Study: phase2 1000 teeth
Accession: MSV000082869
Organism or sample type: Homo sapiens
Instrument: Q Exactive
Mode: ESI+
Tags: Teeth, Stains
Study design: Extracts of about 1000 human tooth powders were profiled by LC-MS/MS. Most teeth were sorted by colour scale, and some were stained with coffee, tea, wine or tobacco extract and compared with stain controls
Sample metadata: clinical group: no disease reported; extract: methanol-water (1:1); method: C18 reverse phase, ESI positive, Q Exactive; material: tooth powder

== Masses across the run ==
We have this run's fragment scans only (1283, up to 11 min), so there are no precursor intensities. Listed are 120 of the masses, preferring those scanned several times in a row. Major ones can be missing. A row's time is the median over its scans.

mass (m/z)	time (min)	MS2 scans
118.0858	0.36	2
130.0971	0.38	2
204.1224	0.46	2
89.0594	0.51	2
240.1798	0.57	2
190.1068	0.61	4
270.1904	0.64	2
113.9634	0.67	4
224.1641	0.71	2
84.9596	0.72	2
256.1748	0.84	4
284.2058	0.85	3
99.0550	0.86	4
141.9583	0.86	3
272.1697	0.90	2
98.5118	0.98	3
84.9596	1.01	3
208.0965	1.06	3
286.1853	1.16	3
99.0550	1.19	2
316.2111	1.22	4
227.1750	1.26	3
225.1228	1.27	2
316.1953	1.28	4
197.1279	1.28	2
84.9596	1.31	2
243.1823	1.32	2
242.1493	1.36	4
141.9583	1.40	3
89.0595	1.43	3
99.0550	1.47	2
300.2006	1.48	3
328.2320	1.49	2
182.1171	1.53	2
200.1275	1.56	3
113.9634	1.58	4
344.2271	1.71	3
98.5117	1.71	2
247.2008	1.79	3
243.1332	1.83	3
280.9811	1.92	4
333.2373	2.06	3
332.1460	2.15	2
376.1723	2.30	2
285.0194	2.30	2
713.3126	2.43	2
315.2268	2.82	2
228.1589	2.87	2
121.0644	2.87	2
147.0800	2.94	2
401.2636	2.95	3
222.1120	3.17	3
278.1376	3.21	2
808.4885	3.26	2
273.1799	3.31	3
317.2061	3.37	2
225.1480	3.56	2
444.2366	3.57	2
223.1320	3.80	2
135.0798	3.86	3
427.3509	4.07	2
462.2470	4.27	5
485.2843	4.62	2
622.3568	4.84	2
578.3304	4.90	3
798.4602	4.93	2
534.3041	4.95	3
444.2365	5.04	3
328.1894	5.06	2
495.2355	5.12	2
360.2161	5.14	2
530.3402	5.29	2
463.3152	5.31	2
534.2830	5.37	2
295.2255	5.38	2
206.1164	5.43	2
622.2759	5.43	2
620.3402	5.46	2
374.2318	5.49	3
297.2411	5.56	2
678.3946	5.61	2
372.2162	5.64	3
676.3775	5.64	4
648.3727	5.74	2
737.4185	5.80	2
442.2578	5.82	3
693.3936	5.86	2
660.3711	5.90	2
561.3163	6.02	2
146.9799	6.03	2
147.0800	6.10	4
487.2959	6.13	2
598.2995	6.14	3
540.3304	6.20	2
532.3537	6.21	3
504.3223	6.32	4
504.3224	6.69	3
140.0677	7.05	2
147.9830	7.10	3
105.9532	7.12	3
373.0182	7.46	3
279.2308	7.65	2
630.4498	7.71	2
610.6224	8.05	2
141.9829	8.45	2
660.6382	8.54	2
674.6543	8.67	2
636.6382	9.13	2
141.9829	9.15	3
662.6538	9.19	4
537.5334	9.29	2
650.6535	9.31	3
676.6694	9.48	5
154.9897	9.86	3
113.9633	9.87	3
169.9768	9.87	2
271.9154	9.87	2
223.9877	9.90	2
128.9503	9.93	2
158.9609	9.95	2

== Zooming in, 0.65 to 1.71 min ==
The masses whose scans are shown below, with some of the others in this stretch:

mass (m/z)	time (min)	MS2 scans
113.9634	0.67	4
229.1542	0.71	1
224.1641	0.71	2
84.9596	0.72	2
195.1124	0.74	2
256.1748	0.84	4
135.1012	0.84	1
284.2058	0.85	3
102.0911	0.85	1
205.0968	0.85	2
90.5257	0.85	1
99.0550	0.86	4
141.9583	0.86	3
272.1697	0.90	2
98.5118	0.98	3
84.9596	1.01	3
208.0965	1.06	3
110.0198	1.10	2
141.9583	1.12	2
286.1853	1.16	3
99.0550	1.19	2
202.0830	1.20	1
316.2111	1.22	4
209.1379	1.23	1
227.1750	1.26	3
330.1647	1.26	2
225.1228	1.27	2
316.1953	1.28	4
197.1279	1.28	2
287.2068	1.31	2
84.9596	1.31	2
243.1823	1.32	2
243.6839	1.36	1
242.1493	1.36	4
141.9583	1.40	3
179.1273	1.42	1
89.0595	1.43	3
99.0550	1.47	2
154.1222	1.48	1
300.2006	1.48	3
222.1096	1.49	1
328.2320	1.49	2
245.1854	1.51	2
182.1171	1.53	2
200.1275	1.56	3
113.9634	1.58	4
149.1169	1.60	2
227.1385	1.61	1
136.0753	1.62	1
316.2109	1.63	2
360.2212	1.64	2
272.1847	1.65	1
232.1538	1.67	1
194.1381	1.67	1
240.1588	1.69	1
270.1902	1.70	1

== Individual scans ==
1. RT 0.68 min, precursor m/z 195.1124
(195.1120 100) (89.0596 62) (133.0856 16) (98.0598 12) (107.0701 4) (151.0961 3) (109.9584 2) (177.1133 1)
Best ion formula, uncertain: C10H15N2O2+. Estimated probability 0.88.
Peaks: 98.0598: C5H8NO+; 195.1120: precursor
Ranked candidates for C10H14N2O2 [M+H]+: O=C1C2CCCN2C(=O)C2CCCN12, p=0.17; other, p=0.83

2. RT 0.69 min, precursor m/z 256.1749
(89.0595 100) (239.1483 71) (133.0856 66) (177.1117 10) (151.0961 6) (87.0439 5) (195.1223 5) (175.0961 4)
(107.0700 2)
[M+NH4]+ of C10H22O6: pentaethylene glycol, OCCOCCOCCOCCOCCO. Estimated probability 0.91. Likely class: Organooxygen compounds.
Peaks: 87.0439: C4H7O2+; 89.0595: C4H9O2+ (*CCOCCO); 133.0856: C6H13O3+ (*CCOCCOCCO); 151.0961: C6H15O4+ (*OCCOCCOCCO); 175.0961: C8H15O4+; 177.1117: C8H17O4+ (*CCOCCOCCOCCO); 195.1223: C8H19O5+ (*OCCOCCOCCOCCO); 239.1483: C10H23O6+
Ranked candidates for C10H22O6 [M+NH4]+: pentaethylene glycol, OCCOCCOCCOCCOCCO, p=0.91; other, p=0.09

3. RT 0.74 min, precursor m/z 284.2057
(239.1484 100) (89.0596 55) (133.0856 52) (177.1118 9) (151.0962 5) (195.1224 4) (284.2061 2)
[M+NH4]+ of C12H26O6; best candidate, uncertain: 3,6,9,12,15-Pentaoxaheptadecan-1-ol, CCOCCOCCOCCOCCOCCO. Estimated probability 0.55. Likely class: Organooxygen compounds.
Peaks: 89.0596: C4H9O2+; 133.0856: C6H13O3+; 151.0962: C6H15O4+; 195.1224: C8H19O5+; 239.1484: C10H23O6+; 284.2061: precursor
Ranked candidates for C12H26O6 [M+NH4]+: 3,6,9,12,15-Pentaoxaheptadecan-1-ol, CCOCCOCCOCCOCCOCCO, p=0.55; other, p=0.45

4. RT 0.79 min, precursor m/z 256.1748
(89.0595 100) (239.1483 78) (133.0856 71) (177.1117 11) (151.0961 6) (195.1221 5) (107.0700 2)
[M+NH4]+ of C10H22O6: pentaethylene glycol, OCCOCCOCCOCCOCCO. Estimated probability 0.91. Likely class: Organooxygen compounds.
Peaks: 89.0595: C4H9O2+ (*CCOCCO); 133.0856: C6H13O3+ (*CCOCCOCCO); 151.0961: C6H15O4+ (*OCCOCCOCCO); 177.1117: C8H17O4+ (*CCOCCOCCOCCO); 195.1221: C8H19O5+ (*OCCOCCOCCOCCO); 239.1483: C10H23O6+
Ranked candidates for C10H22O6 [M+NH4]+: pentaethylene glycol, OCCOCCOCCOCCOCCO, p=0.91; other, p=0.09

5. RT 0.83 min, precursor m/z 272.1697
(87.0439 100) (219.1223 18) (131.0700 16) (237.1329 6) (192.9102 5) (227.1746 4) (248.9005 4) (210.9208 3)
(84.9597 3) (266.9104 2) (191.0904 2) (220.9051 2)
Ion C10H26NO7+, likely [M+NH4]+ of C10H22O7; structure open. Estimated probability 0.81.
Peaks: 87.0439: C4H7O2+; 131.0700: C6H11O3+; 219.1223: C10H19O5+; 237.1329: C10H21O6+

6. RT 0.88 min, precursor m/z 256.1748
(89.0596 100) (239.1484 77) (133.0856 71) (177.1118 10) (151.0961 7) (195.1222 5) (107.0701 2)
[M+NH4]+ of C10H22O6: pentaethylene glycol, OCCOCCOCCOCCOCCO. Estimated probability 0.91. Likely class: Organooxygen compounds.
Peaks: 89.0596: C4H9O2+ (*CCOCCO); 133.0856: C6H13O3+ (*CCOCCOCCO); 151.0961: C6H15O4+ (*OCCOCCOCCO); 177.1118: C8H17O4+ (*CCOCCOCCOCCO); 195.1222: C8H19O5+ (*OCCOCCOCCOCCO); 239.1484: C10H23O6+
Ranked candidates for C10H22O6 [M+NH4]+: pentaethylene glycol, OCCOCCOCCOCCOCCO, p=0.91; other, p=0.09

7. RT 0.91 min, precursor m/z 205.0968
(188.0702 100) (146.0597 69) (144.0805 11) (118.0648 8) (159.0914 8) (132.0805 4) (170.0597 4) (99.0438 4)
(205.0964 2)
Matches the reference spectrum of Tryptophan. Formula C11H12N2O2, ion [M+H]+, structure NC(Cc1c[nH]c2ccccc12)C(=O)O. Ambiguous: O=C(O)CNCc1c[nH]c2ccccc12 fits too. (Indoles and derivatives).
Peaks: 118.0648: C8H8N+; 132.0805: C9H10N+; 144.0805: C10H10N+; 146.0597: C9H8NO+; 159.0914: C10H11N2+; 170.0597: C11H8NO+; 188.0702: C11H10NO2+; 205.0964: precursor

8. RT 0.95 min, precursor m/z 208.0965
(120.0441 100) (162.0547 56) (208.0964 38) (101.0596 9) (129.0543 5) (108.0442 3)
The ion is C11H14NO3+. Estimated probability 0.99.
Peaks: 101.0596: C5H9O2+; 120.0441: C7H6NO+; 129.0543: C6H9O3+; 162.0547: C9H8NO2+; 208.0964: precursor

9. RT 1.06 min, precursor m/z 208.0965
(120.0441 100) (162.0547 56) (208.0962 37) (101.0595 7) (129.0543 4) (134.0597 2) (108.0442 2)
The ion is C11H14NO3+. Estimated probability 0.99.
Peaks: 101.0595: C5H9O2+; 120.0441: C7H6NO+; 162.0547: C9H8NO2+; 208.0962: precursor

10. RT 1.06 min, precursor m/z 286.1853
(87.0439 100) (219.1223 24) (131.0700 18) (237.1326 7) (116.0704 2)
Ion C11H28NO7+, likely [M+NH4]+ of C11H24O7; structure open. Estimated probability 0.71.
Peaks: 87.0439: C4H7O2+; 131.0700: C6H11O3+; 219.1223: C10H19O5+; 237.1326: C10H21O6+
Ranked candidates for C11H24O7 [M+NH4]+: COC(O)COCCOCCOCCOCCO, p=0.15; other, p=0.85

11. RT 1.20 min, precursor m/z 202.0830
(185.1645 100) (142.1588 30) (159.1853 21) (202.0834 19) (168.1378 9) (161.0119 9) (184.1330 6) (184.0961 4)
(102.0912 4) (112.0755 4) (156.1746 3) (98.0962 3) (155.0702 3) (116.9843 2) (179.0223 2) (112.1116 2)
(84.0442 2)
The ion is C10H13NNaO2+. This ion alone may not settle the call. Much of the strong signal is not assigned to this ion.

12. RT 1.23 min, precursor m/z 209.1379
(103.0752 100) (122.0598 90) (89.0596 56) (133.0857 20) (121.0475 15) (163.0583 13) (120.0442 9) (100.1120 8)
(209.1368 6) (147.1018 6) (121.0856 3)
[M+H]+ of C9H20O5; best candidate, uncertain: COCCOCCOCCOCCO. Estimated probability 0.70. Likely class: Organooxygen compounds. A better scan would help confirm this.
Peaks: 89.0596: C4H9O2+; 103.0752: C5H11O2+; 133.0857: C6H13O3+; 147.1018: C7H15O3+; 209.1368: precursor
Ranked candidates for C9H20O5 [M+H]+: COCCOCCOCCOCCO, p=0.70; other, p=0.30

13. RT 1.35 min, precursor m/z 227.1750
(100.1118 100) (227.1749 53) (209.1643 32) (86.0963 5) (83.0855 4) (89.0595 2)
The ion is C12H23N2O2+. Estimated probability 1.00.
Peaks: 83.0855: C6H11+; 86.0963: C5H12N+; 100.1118: C6H14N+; 209.1643: C12H21N2O+; 227.1749: precursor

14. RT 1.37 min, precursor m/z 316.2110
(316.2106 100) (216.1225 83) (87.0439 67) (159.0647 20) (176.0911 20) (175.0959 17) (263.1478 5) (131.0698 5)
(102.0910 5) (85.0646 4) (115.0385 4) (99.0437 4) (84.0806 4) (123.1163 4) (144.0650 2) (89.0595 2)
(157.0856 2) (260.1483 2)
Ion C16H30NO5+, likely [M+H]+ of C16H29NO5; structure open. Estimated probability 0.94.
Peaks: 84.0806: C5H10N+; 85.0646: C5H9O+; 87.0439: C4H7O2+; 99.0437: C5H7O2+; 102.0910: C5H12NO+; 115.0385: C5H7O3+; 123.1163: C9H15+; 131.0698: C6H11O3+; 159.0647: C7H11O4+; 175.0959: C8H15O4+; 176.0911: C7H14NO4+; 216.1225: C10H18NO4+; 316.2106: precursor
Ranked candidates for C16H29NO5 [M+H]+: COC(=O)CCC(=O)OCCN1C(C)(C)CC(O)CC1(C)C, p=0.49; C=C(CC(=O)OC)OOCCN1C(C)(C)CC(O)CC1(C)C, p=0.06; COC(=O)CCC(=O)OCCN1C(C)(C)CCC(O)C1(C)C, p=0.03; other, p=0.42

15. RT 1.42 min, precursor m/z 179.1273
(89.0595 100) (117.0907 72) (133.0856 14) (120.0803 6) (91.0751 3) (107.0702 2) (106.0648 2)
[M+H]+ of C8H18O4; best candidate, uncertain: 2-[2-(2-Ethoxyethoxy)ethoxy]ethanol, CCOCCOCCOCCO. Estimated probability 0.60. Likely class: Organooxygen compounds.
Peaks: 89.0595: C4H9O2+; 117.0907: C6H13O2+; 133.0856: C6H13O3+
Ranked candidates for C8H18O4 [M+H]+: 2-[2-(2-Ethoxyethoxy)ethoxy]ethanol, CCOCCOCCOCCO, p=0.60; 2-(2-(2-ethoxyethoxy)ethoxy)ethanol, COCCOCCOCCOC, p=0.10; other, p=0.30

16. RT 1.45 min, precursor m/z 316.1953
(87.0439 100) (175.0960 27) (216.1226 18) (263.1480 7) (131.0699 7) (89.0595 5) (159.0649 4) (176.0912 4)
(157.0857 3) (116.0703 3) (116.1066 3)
Fragments with one fitting formula: 131.0699 C6H11O3+, 89.0595 C4H9O2+, 87.0439 C4H7O2+. No confident formula. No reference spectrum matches.

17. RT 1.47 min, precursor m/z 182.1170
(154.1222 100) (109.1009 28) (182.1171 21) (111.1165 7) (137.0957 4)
The ion is C10H16NO2+. Estimated probability 1.00.
Peaks: 109.1009: C8H13+; 111.1165: C8H15+; 137.0957: C9H13O+; 154.1222: C9H16NO+; 182.1171: precursor
Ranked candidates for C10H15NO2 [M+H]+: 1,8,8-trimethyl-3-azabicyclo[3.2.1]octane-2,4-dione, CC12CCC(C(=O)NC1=O)C2(C)C, p=0.17; CC1CC2(C)C(=O)NC(=O)C2(C)C1, p=0.08; 9,9-dimethyl-2-azaspiro[4.4]nonane-1,3-dione, CC1(C)CCCC12CC(=O)NC2=O, p=0.04; N-(3,3-dimethyl-2-oxo-1-bicyclo[2.2.1]heptanyl)formamide, CC1(C)C(=O)C2(NC=O)CCC1C2, p=0.03; other, p=0.68

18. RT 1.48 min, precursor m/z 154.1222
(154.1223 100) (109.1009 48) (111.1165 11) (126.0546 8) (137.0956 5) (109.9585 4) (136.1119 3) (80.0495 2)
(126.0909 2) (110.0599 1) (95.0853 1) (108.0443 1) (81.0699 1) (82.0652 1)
The ion is C9H16NO+. Estimated probability 1.00.
Peaks: 109.1009: C8H13+; 111.1165: C8H15+; 136.1119: C9H14N+; 137.0956: C9H13O+; 154.1223: precursor

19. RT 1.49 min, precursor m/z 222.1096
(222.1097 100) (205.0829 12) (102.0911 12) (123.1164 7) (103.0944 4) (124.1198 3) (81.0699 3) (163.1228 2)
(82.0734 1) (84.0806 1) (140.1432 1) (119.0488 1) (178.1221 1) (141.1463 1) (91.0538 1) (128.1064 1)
Best ion formula, uncertain: C10H17NNaO3+. This ion alone may not settle the call. Estimated probability 0.85.
Peaks: 81.0699: C6H9+; 84.0806: C5H10N+; 91.0538: C7H7+; 102.0911: C5H12NO+; 119.0488: C8H7O+; 123.1164: C9H15+; 128.1064: C7H14NO+; 205.0829: C10H14NaO3+; 222.1097: precursor

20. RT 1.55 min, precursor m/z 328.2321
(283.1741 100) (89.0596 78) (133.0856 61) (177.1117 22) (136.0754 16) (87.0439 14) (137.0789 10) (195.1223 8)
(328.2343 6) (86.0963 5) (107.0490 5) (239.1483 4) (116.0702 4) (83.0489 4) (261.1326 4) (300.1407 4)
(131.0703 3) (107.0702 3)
[M+NH4]+ of C14H30O7; best candidate, uncertain: CCOCCOCCOCCOCCOCCOCCO. Estimated probability 0.61. Likely class: Organooxygen compounds.
Peaks: 87.0439: C4H7O2+; 89.0596: C4H9O2+; 107.0490: C7H7O+; 133.0856: C6H13O3+; 177.1117: C8H17O4+; 195.1223: C8H19O5+; 239.1483: C10H23O6+; 283.1741: C12H27O7+; 328.2343: precursor
Ranked candidates for C14H30O7 [M+NH4]+: CCOCCOCCOCCOCCOCCOCCO, p=0.61; other, p=0.39

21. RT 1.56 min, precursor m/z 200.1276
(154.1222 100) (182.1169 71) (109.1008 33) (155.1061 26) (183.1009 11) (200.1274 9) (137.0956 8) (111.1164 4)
The ion is C10H18NO3+. Estimated probability 1.00.
Peaks: 109.1008: C8H13+; 111.1164: C8H15+; 137.0956: C9H13O+; 154.1222: C9H16NO+; 155.1061: C9H15O2+; 182.1169: C10H16NO2+; 183.1009: C10H15O3+; 200.1274: precursor

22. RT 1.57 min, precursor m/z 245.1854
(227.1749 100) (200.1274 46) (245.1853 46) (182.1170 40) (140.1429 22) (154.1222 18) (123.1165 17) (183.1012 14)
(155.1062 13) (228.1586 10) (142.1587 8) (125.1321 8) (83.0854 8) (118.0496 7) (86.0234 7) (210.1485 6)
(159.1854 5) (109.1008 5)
The ion is C12H25N2O3+. Estimated probability 0.98.
Peaks: 83.0854: C6H11+; 86.0234: C3H4NO2+; 109.1008: C8H13+; 118.0496: C4H8NO3+; 123.1165: C9H15+; 125.1321: C9H17+; 140.1429: C9H18N+; 142.1587: C9H20N+; 154.1222: C9H16NO+; 155.1062: C9H15O2+; 159.1854: C9H23N2+; 182.1170: C10H16NO2+; 200.1274: C10H18NO3+; 210.1485: C12H20NO2+; 227.1749: C12H23N2O2+; 228.1586: C12H22NO3+; 245.1853: precursor

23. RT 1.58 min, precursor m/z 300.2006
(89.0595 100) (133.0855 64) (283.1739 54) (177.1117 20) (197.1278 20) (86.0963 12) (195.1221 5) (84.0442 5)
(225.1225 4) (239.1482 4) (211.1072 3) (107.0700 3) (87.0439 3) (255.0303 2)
[M+NH4]+ of C12H26O7: Hexaethylene glycol, OCCOCCOCCOCCOCCOCCO. Estimated probability 0.93. Likely class: Organooxygen compounds.
Peaks: 89.0595: C4H9O2+ (*CCOCCO); 133.0855: C6H13O3+ (*CCOCCOCCO); 195.1221: C8H19O5+ (*OCCOCCOCCOCCO); 283.1739: C12H27O7+
Ranked candidates for C12H26O7 [M+NH4]+: Hexaethylene glycol, OCCOCCOCCOCCOCCOCCO, p=0.93; other, p=0.07

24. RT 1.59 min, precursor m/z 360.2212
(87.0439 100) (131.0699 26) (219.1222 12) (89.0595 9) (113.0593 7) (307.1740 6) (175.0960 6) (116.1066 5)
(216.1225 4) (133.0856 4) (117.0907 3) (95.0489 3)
Fragments with one fitting formula: 131.0699 C6H11O3+, 113.0593 C6H9O2+, 89.0595 C4H9O2+, 87.0439 C4H7O2+. No confident formula. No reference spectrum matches.

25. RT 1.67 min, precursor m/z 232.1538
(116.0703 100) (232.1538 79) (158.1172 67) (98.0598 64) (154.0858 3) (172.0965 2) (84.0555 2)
The ion is C11H22NO4+. Estimated probability 0.99. Likely class: Carboxylic acids and derivatives.
Peaks: 98.0598: C5H8NO+; 116.0703: C5H10NO2+; 158.1172: C8H16NO2+; 232.1538: precursor

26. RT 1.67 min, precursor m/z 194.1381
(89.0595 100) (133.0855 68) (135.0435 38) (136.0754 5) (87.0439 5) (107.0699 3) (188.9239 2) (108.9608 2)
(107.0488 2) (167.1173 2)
The ion is C8H20NO4+. Estimated probability 1.00.
Peaks: 87.0439: C4H7O2+; 89.0595: C4H9O2+; 133.0855: C6H13O3+

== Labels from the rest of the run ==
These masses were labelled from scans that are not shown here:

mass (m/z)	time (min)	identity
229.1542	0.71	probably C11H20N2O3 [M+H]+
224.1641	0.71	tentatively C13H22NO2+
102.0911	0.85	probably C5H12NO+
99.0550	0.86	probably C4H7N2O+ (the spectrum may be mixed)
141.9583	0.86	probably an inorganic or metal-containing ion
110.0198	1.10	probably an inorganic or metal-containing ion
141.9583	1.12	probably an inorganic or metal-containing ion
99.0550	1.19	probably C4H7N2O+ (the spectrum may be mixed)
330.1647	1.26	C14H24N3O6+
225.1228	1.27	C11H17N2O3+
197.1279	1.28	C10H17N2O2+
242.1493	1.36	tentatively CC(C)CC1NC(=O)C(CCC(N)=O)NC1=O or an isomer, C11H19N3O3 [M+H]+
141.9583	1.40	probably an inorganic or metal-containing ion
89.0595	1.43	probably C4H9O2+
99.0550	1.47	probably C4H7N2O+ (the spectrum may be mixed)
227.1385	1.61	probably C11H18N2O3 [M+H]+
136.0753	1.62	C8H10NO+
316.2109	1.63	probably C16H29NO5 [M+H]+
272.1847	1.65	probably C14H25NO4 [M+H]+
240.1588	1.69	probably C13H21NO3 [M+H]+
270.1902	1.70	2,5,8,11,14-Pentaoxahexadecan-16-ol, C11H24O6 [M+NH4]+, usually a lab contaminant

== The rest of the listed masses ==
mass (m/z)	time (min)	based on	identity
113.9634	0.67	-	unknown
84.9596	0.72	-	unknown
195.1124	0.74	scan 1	tentatively C10H15N2O2+
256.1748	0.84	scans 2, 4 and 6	pentaethylene glycol, C10H22O6 [M+NH4]+, usually a lab contaminant
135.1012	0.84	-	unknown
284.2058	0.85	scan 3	tentatively 3,6,9,12,15-Pentaoxaheptadecan-1-ol, C12H26O6 [M+NH4]+, usually a lab contaminant
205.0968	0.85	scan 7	putatively Tryptophan or an isomer, C11H12N2O2 [M+H]+
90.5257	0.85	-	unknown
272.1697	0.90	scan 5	probably C10H22O7 [M+NH4]+
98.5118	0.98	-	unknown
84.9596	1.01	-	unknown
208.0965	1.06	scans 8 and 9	C11H14NO3+
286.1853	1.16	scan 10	probably C11H24O7 [M+NH4]+
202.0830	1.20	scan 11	probably C10H13NNaO2+ (the spectrum may be mixed)
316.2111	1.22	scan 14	probably C16H29NO5 [M+H]+
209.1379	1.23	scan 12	tentatively COCCOCCOCCOCCO, C9H20O5 [M+H]+, usually a lab contaminant
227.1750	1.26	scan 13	C12H23N2O2+
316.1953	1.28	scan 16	unknown
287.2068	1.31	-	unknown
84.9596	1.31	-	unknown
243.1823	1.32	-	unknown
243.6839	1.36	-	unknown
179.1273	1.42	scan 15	tentatively 2-[2-(2-Ethoxyethoxy)ethoxy]ethanol, C8H18O4 [M+H]+, usually a lab contaminant
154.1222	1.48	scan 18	C9H16NO+
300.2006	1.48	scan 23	Hexaethylene glycol, C12H26O7 [M+NH4]+, usually a lab contaminant
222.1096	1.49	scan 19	tentatively C10H17NNaO3+
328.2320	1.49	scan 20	tentatively CCOCCOCCOCCOCCOCCOCCO, C14H30O7 [M+NH4]+, usually a lab contaminant
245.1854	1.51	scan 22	C12H25N2O3+
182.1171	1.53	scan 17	C10H16NO2+
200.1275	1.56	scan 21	C10H18NO3+
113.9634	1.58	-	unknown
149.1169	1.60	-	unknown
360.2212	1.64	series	likely a PEG-type polymer or detergent, one of a series 44.026 Da apart in neutral mass
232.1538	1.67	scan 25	C11H22NO4+
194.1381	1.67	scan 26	C8H20NO4+, in a PEG-type series, so probably a contaminant